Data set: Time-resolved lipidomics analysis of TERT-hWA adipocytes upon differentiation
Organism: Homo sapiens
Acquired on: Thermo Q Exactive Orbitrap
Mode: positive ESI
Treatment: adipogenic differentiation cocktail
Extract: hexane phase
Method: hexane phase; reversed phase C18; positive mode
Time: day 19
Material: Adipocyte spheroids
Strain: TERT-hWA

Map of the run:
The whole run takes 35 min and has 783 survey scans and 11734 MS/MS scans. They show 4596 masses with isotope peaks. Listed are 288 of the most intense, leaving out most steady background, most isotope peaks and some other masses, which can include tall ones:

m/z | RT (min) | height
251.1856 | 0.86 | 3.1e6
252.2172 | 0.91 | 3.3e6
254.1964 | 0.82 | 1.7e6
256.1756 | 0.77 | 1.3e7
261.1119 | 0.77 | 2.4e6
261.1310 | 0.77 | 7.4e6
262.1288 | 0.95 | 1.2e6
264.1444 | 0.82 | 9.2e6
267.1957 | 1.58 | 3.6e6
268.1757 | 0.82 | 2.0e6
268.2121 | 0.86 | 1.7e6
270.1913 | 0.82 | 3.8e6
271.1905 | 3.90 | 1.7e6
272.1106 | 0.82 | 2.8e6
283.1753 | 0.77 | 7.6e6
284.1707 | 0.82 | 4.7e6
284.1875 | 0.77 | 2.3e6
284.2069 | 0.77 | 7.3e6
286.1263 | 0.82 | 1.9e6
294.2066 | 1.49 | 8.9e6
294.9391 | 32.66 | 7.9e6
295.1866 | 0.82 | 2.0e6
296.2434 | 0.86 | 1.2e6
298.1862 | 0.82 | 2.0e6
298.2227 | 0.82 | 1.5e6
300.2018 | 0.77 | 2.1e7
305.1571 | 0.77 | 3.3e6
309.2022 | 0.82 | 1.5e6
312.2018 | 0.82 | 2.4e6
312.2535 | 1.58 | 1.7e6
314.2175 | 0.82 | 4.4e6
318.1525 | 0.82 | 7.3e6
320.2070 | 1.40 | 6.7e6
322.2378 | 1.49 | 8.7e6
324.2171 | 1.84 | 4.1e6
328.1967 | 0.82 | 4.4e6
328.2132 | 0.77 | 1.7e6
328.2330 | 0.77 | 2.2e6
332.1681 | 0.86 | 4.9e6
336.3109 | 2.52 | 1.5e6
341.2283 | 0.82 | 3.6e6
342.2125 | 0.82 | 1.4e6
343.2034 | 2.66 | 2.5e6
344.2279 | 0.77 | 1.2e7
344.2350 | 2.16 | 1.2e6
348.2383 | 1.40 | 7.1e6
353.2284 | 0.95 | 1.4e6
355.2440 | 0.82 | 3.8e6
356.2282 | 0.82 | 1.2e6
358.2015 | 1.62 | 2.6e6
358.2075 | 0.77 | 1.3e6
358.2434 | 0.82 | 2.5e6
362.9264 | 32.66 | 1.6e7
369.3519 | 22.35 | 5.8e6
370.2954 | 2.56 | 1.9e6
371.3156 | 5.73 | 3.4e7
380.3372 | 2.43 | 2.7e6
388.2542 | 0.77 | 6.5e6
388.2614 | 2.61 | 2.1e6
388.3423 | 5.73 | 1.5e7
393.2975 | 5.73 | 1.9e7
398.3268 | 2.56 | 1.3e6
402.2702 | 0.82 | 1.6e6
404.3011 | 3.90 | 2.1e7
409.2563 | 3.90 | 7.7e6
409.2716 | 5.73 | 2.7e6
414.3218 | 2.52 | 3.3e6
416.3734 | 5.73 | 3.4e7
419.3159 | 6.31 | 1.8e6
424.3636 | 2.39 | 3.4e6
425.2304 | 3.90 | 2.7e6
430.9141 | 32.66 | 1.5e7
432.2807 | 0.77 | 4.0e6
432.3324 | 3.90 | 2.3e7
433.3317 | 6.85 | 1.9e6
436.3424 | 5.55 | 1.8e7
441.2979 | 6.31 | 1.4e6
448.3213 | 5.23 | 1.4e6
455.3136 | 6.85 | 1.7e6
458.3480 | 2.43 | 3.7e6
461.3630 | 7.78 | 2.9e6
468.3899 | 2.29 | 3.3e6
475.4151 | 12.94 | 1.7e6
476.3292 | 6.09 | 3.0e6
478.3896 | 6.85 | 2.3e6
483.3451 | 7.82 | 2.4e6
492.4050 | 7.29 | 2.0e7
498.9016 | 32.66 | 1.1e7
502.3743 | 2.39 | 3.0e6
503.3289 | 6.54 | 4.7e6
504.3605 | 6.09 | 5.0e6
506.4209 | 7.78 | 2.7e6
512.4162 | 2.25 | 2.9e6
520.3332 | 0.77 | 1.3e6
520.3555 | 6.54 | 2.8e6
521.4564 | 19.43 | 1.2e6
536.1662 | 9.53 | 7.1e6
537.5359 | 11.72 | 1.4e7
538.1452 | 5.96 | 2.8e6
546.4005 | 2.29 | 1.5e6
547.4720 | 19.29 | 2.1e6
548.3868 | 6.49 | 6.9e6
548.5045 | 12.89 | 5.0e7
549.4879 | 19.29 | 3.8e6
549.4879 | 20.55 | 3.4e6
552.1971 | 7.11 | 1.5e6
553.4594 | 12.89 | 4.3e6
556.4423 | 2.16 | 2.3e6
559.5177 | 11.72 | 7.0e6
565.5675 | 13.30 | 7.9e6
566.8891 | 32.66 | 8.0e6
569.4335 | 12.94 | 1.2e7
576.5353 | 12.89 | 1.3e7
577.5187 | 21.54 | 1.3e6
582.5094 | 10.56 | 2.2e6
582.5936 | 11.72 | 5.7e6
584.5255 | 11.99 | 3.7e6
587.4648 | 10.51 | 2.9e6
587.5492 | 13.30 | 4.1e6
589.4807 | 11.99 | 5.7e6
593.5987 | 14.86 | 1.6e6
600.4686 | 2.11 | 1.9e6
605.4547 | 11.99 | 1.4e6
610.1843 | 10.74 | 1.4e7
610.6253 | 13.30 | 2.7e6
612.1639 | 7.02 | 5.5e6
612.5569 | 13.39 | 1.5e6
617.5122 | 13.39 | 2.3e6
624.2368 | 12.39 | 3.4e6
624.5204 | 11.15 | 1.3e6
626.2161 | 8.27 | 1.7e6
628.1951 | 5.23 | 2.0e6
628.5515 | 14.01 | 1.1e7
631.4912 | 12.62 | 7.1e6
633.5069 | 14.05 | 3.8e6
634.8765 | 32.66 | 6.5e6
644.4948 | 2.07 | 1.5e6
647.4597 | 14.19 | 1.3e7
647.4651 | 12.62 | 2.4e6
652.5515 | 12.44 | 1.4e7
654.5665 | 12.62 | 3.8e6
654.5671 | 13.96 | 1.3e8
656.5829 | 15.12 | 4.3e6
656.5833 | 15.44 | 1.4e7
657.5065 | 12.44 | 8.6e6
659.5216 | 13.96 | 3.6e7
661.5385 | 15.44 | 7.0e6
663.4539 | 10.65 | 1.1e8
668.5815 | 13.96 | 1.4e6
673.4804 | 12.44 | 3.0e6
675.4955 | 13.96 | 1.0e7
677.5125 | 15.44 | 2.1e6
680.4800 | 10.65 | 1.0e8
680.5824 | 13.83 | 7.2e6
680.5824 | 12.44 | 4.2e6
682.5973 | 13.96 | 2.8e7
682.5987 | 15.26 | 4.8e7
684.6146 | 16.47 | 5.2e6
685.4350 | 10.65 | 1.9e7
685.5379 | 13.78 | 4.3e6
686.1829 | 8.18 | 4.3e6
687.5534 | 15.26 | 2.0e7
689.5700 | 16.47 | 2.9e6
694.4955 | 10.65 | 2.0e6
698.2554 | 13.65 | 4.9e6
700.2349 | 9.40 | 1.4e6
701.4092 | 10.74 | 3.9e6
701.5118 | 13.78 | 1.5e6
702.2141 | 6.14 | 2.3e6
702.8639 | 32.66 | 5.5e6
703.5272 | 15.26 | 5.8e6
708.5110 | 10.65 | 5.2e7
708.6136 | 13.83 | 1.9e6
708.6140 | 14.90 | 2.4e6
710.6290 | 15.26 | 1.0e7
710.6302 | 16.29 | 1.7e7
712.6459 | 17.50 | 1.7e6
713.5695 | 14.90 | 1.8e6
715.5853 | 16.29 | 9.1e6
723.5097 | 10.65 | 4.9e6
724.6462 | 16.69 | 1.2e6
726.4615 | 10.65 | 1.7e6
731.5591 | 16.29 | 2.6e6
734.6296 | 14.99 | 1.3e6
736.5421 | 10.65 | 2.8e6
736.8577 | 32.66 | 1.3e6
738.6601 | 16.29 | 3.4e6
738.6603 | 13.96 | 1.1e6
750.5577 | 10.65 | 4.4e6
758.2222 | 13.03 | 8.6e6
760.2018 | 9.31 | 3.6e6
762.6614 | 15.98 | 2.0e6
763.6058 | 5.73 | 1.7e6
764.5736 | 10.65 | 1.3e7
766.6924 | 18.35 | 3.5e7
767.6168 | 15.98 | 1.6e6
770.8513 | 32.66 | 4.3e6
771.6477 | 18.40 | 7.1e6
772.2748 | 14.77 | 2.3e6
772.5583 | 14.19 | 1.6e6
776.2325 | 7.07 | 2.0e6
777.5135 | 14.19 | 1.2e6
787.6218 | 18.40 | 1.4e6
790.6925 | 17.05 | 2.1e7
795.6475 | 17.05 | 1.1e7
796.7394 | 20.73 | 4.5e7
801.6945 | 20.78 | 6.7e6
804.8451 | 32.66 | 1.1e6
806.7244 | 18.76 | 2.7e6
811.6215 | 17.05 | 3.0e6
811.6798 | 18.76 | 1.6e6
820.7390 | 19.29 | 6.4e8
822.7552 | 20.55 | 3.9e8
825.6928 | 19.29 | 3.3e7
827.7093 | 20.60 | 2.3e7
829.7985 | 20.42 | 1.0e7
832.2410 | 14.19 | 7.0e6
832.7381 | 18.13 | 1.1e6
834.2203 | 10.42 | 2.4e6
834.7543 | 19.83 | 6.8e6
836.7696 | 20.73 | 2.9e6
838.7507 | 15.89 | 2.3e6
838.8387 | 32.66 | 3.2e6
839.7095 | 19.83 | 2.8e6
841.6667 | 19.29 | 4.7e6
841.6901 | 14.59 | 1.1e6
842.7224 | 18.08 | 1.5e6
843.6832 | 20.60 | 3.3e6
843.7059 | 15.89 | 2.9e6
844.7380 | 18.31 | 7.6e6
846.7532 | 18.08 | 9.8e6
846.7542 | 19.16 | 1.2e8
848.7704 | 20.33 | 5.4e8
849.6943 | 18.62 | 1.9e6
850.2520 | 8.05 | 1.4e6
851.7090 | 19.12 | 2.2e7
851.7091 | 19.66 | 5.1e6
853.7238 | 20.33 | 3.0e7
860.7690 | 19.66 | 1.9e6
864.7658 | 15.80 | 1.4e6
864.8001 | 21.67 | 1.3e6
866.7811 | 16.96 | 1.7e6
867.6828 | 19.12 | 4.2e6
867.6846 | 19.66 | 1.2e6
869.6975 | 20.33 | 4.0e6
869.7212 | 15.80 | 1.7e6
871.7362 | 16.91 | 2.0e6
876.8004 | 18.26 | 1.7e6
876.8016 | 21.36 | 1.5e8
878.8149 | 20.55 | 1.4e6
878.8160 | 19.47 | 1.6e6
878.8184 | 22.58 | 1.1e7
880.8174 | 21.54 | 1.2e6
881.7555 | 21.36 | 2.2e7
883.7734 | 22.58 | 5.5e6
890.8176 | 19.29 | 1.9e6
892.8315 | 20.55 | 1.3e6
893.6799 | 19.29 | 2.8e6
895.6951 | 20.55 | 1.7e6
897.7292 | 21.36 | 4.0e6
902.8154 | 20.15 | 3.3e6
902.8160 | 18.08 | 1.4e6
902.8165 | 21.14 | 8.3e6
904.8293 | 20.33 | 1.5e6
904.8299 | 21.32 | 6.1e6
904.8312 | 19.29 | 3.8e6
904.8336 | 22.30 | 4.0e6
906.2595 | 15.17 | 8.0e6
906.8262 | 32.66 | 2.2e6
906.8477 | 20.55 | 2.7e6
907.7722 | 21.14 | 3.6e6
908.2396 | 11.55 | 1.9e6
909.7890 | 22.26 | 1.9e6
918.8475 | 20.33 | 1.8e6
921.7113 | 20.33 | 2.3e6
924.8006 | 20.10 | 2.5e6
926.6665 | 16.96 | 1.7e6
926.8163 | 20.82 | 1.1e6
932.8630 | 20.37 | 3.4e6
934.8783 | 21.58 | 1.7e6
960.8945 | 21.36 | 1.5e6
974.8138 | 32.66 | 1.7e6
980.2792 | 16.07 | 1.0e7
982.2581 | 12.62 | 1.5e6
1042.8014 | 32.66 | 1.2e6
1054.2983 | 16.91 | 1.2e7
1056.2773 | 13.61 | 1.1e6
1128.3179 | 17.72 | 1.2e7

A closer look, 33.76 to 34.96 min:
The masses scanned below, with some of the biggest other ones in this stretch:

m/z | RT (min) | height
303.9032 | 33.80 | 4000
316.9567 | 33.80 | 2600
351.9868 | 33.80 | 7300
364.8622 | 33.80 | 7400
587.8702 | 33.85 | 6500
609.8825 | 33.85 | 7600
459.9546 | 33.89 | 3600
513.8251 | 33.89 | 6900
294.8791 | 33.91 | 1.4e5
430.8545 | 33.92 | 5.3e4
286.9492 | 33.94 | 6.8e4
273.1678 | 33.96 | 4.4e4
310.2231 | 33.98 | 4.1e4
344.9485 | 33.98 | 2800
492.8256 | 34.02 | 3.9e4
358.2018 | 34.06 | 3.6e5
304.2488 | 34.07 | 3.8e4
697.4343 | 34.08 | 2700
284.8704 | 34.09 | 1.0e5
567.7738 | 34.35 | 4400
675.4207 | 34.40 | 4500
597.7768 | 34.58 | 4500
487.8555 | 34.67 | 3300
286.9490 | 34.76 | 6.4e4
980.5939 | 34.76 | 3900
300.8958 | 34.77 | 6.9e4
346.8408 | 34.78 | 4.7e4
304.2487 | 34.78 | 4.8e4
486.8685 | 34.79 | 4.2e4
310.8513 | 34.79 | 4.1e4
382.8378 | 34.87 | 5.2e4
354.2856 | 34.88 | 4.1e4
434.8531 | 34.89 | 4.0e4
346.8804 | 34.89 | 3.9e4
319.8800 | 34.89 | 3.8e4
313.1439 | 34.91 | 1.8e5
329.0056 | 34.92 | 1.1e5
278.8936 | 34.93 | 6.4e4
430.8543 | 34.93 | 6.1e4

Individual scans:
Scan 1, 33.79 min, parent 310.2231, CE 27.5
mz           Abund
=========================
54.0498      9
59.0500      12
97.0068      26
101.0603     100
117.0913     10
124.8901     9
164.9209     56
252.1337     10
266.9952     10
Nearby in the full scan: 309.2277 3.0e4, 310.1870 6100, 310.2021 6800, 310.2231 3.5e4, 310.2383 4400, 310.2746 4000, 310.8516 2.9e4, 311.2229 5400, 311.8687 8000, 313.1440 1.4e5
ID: Small ions: 117.0913 C6H13O2+, 101.0603 C5H9O2+, 59.0500 C3H7O+.

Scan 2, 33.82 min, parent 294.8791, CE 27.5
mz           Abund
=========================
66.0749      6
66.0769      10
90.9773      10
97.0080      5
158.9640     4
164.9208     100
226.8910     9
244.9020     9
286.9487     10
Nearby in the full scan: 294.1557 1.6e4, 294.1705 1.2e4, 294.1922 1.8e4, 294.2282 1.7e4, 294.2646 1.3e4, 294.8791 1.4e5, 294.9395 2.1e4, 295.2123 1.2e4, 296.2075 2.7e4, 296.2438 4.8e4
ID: Likely inorganic or metal-containing ion. Confidence 0.80.

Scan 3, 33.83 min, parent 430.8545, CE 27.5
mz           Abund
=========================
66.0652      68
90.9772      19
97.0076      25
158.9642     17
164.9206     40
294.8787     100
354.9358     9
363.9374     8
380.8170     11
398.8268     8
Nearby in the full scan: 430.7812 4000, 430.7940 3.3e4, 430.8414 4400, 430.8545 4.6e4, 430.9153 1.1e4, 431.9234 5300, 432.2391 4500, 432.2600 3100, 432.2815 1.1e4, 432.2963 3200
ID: Likely inorganic or metal-containing ion. Confidence 0.80. The spectrum may be mixed.

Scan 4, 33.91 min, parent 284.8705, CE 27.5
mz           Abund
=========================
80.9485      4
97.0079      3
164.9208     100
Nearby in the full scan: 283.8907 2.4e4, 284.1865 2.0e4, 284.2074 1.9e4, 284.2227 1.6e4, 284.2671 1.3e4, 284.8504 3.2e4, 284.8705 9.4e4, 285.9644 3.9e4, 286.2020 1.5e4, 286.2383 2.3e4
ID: Likely inorganic or metal-containing ion. Confidence 0.80.

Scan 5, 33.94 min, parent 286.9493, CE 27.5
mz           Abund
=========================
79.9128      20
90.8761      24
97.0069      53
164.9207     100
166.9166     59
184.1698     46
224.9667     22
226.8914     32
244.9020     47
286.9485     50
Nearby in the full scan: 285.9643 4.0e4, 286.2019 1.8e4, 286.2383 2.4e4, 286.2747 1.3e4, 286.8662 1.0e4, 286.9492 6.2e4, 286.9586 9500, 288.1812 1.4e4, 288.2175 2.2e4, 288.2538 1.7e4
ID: Likely inorganic or metal-containing ion. Confidence 0.80. The spectrum may be mixed.

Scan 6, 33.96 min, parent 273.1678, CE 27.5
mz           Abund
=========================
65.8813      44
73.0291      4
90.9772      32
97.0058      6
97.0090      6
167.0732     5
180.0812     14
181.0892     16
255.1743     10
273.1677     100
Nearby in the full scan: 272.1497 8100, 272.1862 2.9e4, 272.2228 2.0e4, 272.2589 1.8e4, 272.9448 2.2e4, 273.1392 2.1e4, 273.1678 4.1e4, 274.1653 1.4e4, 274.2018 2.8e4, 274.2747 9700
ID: The ion is C12H26NaO5+. This ion alone may not settle the call. The spectrum may be mixed.

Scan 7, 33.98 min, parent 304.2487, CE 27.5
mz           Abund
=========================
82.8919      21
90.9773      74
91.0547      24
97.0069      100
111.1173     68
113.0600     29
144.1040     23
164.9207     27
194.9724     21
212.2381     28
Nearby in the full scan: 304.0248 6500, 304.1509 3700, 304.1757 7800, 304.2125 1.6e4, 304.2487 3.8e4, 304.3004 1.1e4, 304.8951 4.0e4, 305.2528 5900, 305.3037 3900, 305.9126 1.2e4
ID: Best ion formula, uncertain: C16H34NO4+. The call may need more than this one scan. The spectrum may be mixed.

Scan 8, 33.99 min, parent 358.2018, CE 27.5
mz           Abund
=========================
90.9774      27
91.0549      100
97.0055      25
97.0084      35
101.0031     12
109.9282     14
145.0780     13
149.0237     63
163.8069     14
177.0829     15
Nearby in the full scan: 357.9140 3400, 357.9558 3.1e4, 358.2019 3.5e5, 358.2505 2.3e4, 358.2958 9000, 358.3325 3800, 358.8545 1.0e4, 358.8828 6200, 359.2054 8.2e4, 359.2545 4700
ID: The ion is C21H28NO4+. Confidence 0.93.
Peak assignments:
91.0549 = C7H7+
149.0237 = C8H5O3+

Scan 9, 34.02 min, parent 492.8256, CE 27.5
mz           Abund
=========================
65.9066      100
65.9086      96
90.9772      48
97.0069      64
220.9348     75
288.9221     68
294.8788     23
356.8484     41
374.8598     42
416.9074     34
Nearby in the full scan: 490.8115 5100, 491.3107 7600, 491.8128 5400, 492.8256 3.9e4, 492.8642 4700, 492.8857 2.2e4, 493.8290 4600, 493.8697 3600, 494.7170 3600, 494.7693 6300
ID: Likely inorganic or metal-containing ion. Confidence 0.80.

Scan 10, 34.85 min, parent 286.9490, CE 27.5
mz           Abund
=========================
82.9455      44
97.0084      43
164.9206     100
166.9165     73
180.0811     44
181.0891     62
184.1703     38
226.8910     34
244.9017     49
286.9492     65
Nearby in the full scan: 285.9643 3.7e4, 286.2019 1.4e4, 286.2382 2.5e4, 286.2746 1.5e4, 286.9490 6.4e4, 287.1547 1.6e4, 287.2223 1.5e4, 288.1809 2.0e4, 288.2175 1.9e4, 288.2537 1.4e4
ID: Likely inorganic or metal-containing ion. This scan alone may not settle the call. Confidence 0.78. The spectrum may be mixed.

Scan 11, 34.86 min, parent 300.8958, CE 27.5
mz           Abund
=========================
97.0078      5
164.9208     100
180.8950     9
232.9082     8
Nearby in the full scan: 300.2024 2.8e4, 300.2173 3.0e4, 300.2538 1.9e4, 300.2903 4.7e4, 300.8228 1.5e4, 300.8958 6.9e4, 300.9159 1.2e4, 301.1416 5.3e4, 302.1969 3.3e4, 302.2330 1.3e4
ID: Likely inorganic or metal-containing ion. Confidence 0.80. The spectrum may be mixed.

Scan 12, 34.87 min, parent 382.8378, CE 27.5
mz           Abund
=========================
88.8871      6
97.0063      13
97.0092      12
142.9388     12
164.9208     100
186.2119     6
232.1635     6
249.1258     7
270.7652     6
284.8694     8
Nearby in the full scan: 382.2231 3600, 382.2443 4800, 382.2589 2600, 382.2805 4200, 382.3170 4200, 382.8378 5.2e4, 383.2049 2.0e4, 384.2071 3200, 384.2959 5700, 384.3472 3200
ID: Likely inorganic or metal-containing ion. Confidence 0.80.

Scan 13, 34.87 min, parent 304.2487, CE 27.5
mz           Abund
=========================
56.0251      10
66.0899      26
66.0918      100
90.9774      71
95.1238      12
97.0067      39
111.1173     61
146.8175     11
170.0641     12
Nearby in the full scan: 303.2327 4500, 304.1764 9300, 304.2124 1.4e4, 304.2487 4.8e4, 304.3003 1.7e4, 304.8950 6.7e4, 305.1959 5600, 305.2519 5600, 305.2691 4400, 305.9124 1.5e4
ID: The ion is C16H34NO4+. This scan alone may not settle the call. Much of the strong signal is not assigned to this ion. The spectrum may be mixed.

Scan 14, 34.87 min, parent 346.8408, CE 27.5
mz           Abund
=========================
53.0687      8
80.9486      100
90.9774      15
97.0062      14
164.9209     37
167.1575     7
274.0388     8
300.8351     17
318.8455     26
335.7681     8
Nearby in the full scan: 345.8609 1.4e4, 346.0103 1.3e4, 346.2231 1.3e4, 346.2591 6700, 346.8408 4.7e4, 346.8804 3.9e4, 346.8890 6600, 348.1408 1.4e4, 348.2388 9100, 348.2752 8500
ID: Likely inorganic or metal-containing ion. Confidence 0.80. The spectrum may be mixed.

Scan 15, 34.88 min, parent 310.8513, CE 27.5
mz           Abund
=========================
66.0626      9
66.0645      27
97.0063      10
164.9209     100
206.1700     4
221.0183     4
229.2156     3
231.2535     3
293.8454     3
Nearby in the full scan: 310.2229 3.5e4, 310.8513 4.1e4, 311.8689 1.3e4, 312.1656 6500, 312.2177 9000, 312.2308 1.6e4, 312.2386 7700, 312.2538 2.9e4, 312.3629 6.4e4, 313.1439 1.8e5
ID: Likely inorganic or metal-containing ion. This scan alone may not settle the call. Confidence 0.78.

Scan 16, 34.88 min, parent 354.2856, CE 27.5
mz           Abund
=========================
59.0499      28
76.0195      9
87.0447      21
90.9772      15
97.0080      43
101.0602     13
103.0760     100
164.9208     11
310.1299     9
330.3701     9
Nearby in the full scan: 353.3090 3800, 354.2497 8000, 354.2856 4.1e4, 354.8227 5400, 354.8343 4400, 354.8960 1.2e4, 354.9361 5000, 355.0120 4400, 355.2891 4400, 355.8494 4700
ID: [M+NH4]+ of C17H36O6; best candidate, uncertain: CCCCOCCOCCOCOCCOCCOCCCC. This scan alone may not settle the call. Confidence 0.56.
Structure candidates for C17H36O6 [M+NH4]+, most likely first:
0.56 CCCCOCCOCCOCOCCOCCOCCCC
0.44 none of these
Peak assignments:
59.0499 = C3H7O+
87.0447 = C4H7O2+
101.0602 = C5H9O2+
103.0760 = C5H11O2+

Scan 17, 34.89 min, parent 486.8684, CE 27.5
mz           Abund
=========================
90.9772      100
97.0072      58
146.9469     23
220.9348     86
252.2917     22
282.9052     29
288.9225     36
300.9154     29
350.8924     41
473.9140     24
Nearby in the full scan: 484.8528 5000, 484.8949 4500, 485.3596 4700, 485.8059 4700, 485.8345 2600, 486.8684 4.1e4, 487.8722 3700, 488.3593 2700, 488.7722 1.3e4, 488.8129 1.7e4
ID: Likely inorganic or metal-containing ion. Confidence 0.80.

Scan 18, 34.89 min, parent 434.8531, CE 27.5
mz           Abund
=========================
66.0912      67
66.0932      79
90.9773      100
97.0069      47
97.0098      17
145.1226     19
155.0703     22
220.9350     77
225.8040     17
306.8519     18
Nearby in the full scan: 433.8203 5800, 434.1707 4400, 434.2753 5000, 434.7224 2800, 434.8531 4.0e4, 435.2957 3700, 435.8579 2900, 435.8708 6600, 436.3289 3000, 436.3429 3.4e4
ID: Likely inorganic or metal-containing ion. This scan alone may not settle the call. Confidence 0.78.

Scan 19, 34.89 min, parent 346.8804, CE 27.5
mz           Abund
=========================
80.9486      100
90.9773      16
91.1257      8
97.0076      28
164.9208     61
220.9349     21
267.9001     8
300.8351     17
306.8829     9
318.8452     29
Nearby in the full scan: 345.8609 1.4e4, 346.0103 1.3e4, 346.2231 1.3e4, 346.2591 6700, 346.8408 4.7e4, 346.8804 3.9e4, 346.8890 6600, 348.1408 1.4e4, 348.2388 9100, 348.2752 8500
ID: Likely inorganic or metal-containing ion. Confidence 0.80. The spectrum may be mixed.

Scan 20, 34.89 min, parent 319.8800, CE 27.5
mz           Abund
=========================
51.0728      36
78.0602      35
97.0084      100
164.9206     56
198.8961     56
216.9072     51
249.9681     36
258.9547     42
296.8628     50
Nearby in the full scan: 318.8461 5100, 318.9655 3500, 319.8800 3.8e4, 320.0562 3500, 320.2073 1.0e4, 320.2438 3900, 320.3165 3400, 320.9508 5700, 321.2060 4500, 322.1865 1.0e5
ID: Likely inorganic or metal-containing ion. Confidence 0.80.

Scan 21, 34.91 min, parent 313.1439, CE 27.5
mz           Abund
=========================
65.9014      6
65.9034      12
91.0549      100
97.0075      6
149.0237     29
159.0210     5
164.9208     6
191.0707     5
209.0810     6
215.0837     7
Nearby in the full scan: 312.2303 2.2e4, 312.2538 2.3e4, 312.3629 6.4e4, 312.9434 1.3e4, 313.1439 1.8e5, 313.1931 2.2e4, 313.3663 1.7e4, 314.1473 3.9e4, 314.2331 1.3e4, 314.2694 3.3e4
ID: [M+H]+ of C19H20O4; probably Benzyl butyl phthalate, CCCCOC(=O)c1ccccc1C(=O)OCc1ccccc1 or a near isomer. Confidence 0.82.
Peak assignments:
91.0549 = C7H7+
149.0237 = C8H5O3+
191.0707 = C11H11O3+
209.0810 = C11H13O4+

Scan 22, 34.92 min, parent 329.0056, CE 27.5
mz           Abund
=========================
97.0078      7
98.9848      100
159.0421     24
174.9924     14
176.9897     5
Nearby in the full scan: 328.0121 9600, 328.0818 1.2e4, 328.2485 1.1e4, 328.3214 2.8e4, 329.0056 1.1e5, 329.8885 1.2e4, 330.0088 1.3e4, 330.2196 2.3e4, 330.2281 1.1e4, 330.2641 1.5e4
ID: Best ion formula, uncertain: C9H19Cl3O4P+. What was isolated is the M+2 isotope of that ion.

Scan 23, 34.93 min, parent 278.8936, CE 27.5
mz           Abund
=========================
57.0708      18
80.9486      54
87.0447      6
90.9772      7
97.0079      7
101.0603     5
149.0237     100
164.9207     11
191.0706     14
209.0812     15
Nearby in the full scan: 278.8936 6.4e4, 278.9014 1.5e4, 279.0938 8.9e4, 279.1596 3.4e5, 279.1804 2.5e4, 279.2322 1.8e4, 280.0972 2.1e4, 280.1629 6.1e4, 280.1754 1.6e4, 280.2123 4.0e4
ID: Small ions: 57.0708 C4H9+. The spectrum may be mixed.

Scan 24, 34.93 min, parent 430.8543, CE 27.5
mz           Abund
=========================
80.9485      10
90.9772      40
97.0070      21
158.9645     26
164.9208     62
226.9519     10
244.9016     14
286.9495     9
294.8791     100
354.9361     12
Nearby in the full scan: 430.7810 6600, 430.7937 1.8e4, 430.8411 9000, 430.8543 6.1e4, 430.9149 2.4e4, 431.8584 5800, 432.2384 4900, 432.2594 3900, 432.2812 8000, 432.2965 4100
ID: Likely inorganic or metal-containing ion. Confidence 0.80.

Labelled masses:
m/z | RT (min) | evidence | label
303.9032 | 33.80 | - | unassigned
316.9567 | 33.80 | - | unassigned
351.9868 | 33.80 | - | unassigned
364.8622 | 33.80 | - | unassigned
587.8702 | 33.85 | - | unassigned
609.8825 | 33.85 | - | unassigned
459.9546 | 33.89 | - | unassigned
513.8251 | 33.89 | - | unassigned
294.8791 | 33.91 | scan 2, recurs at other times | probably an inorganic or metal-containing ion (perhaps background, or a peak's tail)
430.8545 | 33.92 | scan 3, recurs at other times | probably an inorganic or metal-containing ion (perhaps background, or a peak's tail)
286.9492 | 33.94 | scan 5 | probably an inorganic or metal-containing ion
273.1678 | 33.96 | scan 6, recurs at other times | probably C12H26NaO5+ (the spectrum may be mixed) (perhaps background, or a peak's tail)
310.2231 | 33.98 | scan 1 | unassigned
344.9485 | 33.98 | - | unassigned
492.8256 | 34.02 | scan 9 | probably an inorganic or metal-containing ion
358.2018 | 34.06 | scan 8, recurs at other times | C21H28NO4+ (perhaps background, or a peak's tail)
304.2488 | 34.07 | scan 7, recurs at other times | tentatively C16H34NO4+ (the spectrum may be mixed) (perhaps background, or a peak's tail)
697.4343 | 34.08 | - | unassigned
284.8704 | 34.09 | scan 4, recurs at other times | probably an inorganic or metal-containing ion (perhaps background, or a peak's tail)
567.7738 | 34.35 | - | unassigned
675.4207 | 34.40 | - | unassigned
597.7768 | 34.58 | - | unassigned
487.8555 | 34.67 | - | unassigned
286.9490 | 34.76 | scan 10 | probably an inorganic or metal-containing ion
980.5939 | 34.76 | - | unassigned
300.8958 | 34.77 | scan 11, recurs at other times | probably an inorganic or metal-containing ion (perhaps background, or a peak's tail)
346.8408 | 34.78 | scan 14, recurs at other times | probably an inorganic or metal-containing ion (perhaps background, or a peak's tail)
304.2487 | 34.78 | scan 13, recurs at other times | probably C16H34NO4+ (the spectrum may be mixed) (perhaps background, or a peak's tail)
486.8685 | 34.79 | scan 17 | probably an inorganic or metal-containing ion
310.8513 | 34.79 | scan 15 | probably an inorganic or metal-containing ion
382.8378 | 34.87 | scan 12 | probably an inorganic or metal-containing ion
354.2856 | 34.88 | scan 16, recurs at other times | tentatively CCCCOCCOCCOCOCCOCCOCCCC, C17H36O6 [M+NH4]+, usually a lab contaminant (perhaps background, or a peak's tail)
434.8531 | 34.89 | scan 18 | probably an inorganic or metal-containing ion
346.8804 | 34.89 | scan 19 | probably an inorganic or metal-containing ion
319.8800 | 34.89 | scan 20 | probably an inorganic or metal-containing ion
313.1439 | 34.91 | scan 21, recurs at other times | likely Benzyl butyl phthalate or an isomer, C19H20O4 [M+H]+, usually a lab contaminant (perhaps background, or a peak's tail)
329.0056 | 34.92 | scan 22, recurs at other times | perhaps an isotope peak of C9H19Cl3O4P+ (perhaps background, or a peak's tail)
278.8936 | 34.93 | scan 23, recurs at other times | unassigned (perhaps background, or a peak's tail)
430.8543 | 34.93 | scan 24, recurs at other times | probably an inorganic or metal-containing ion (perhaps background, or a peak's tail)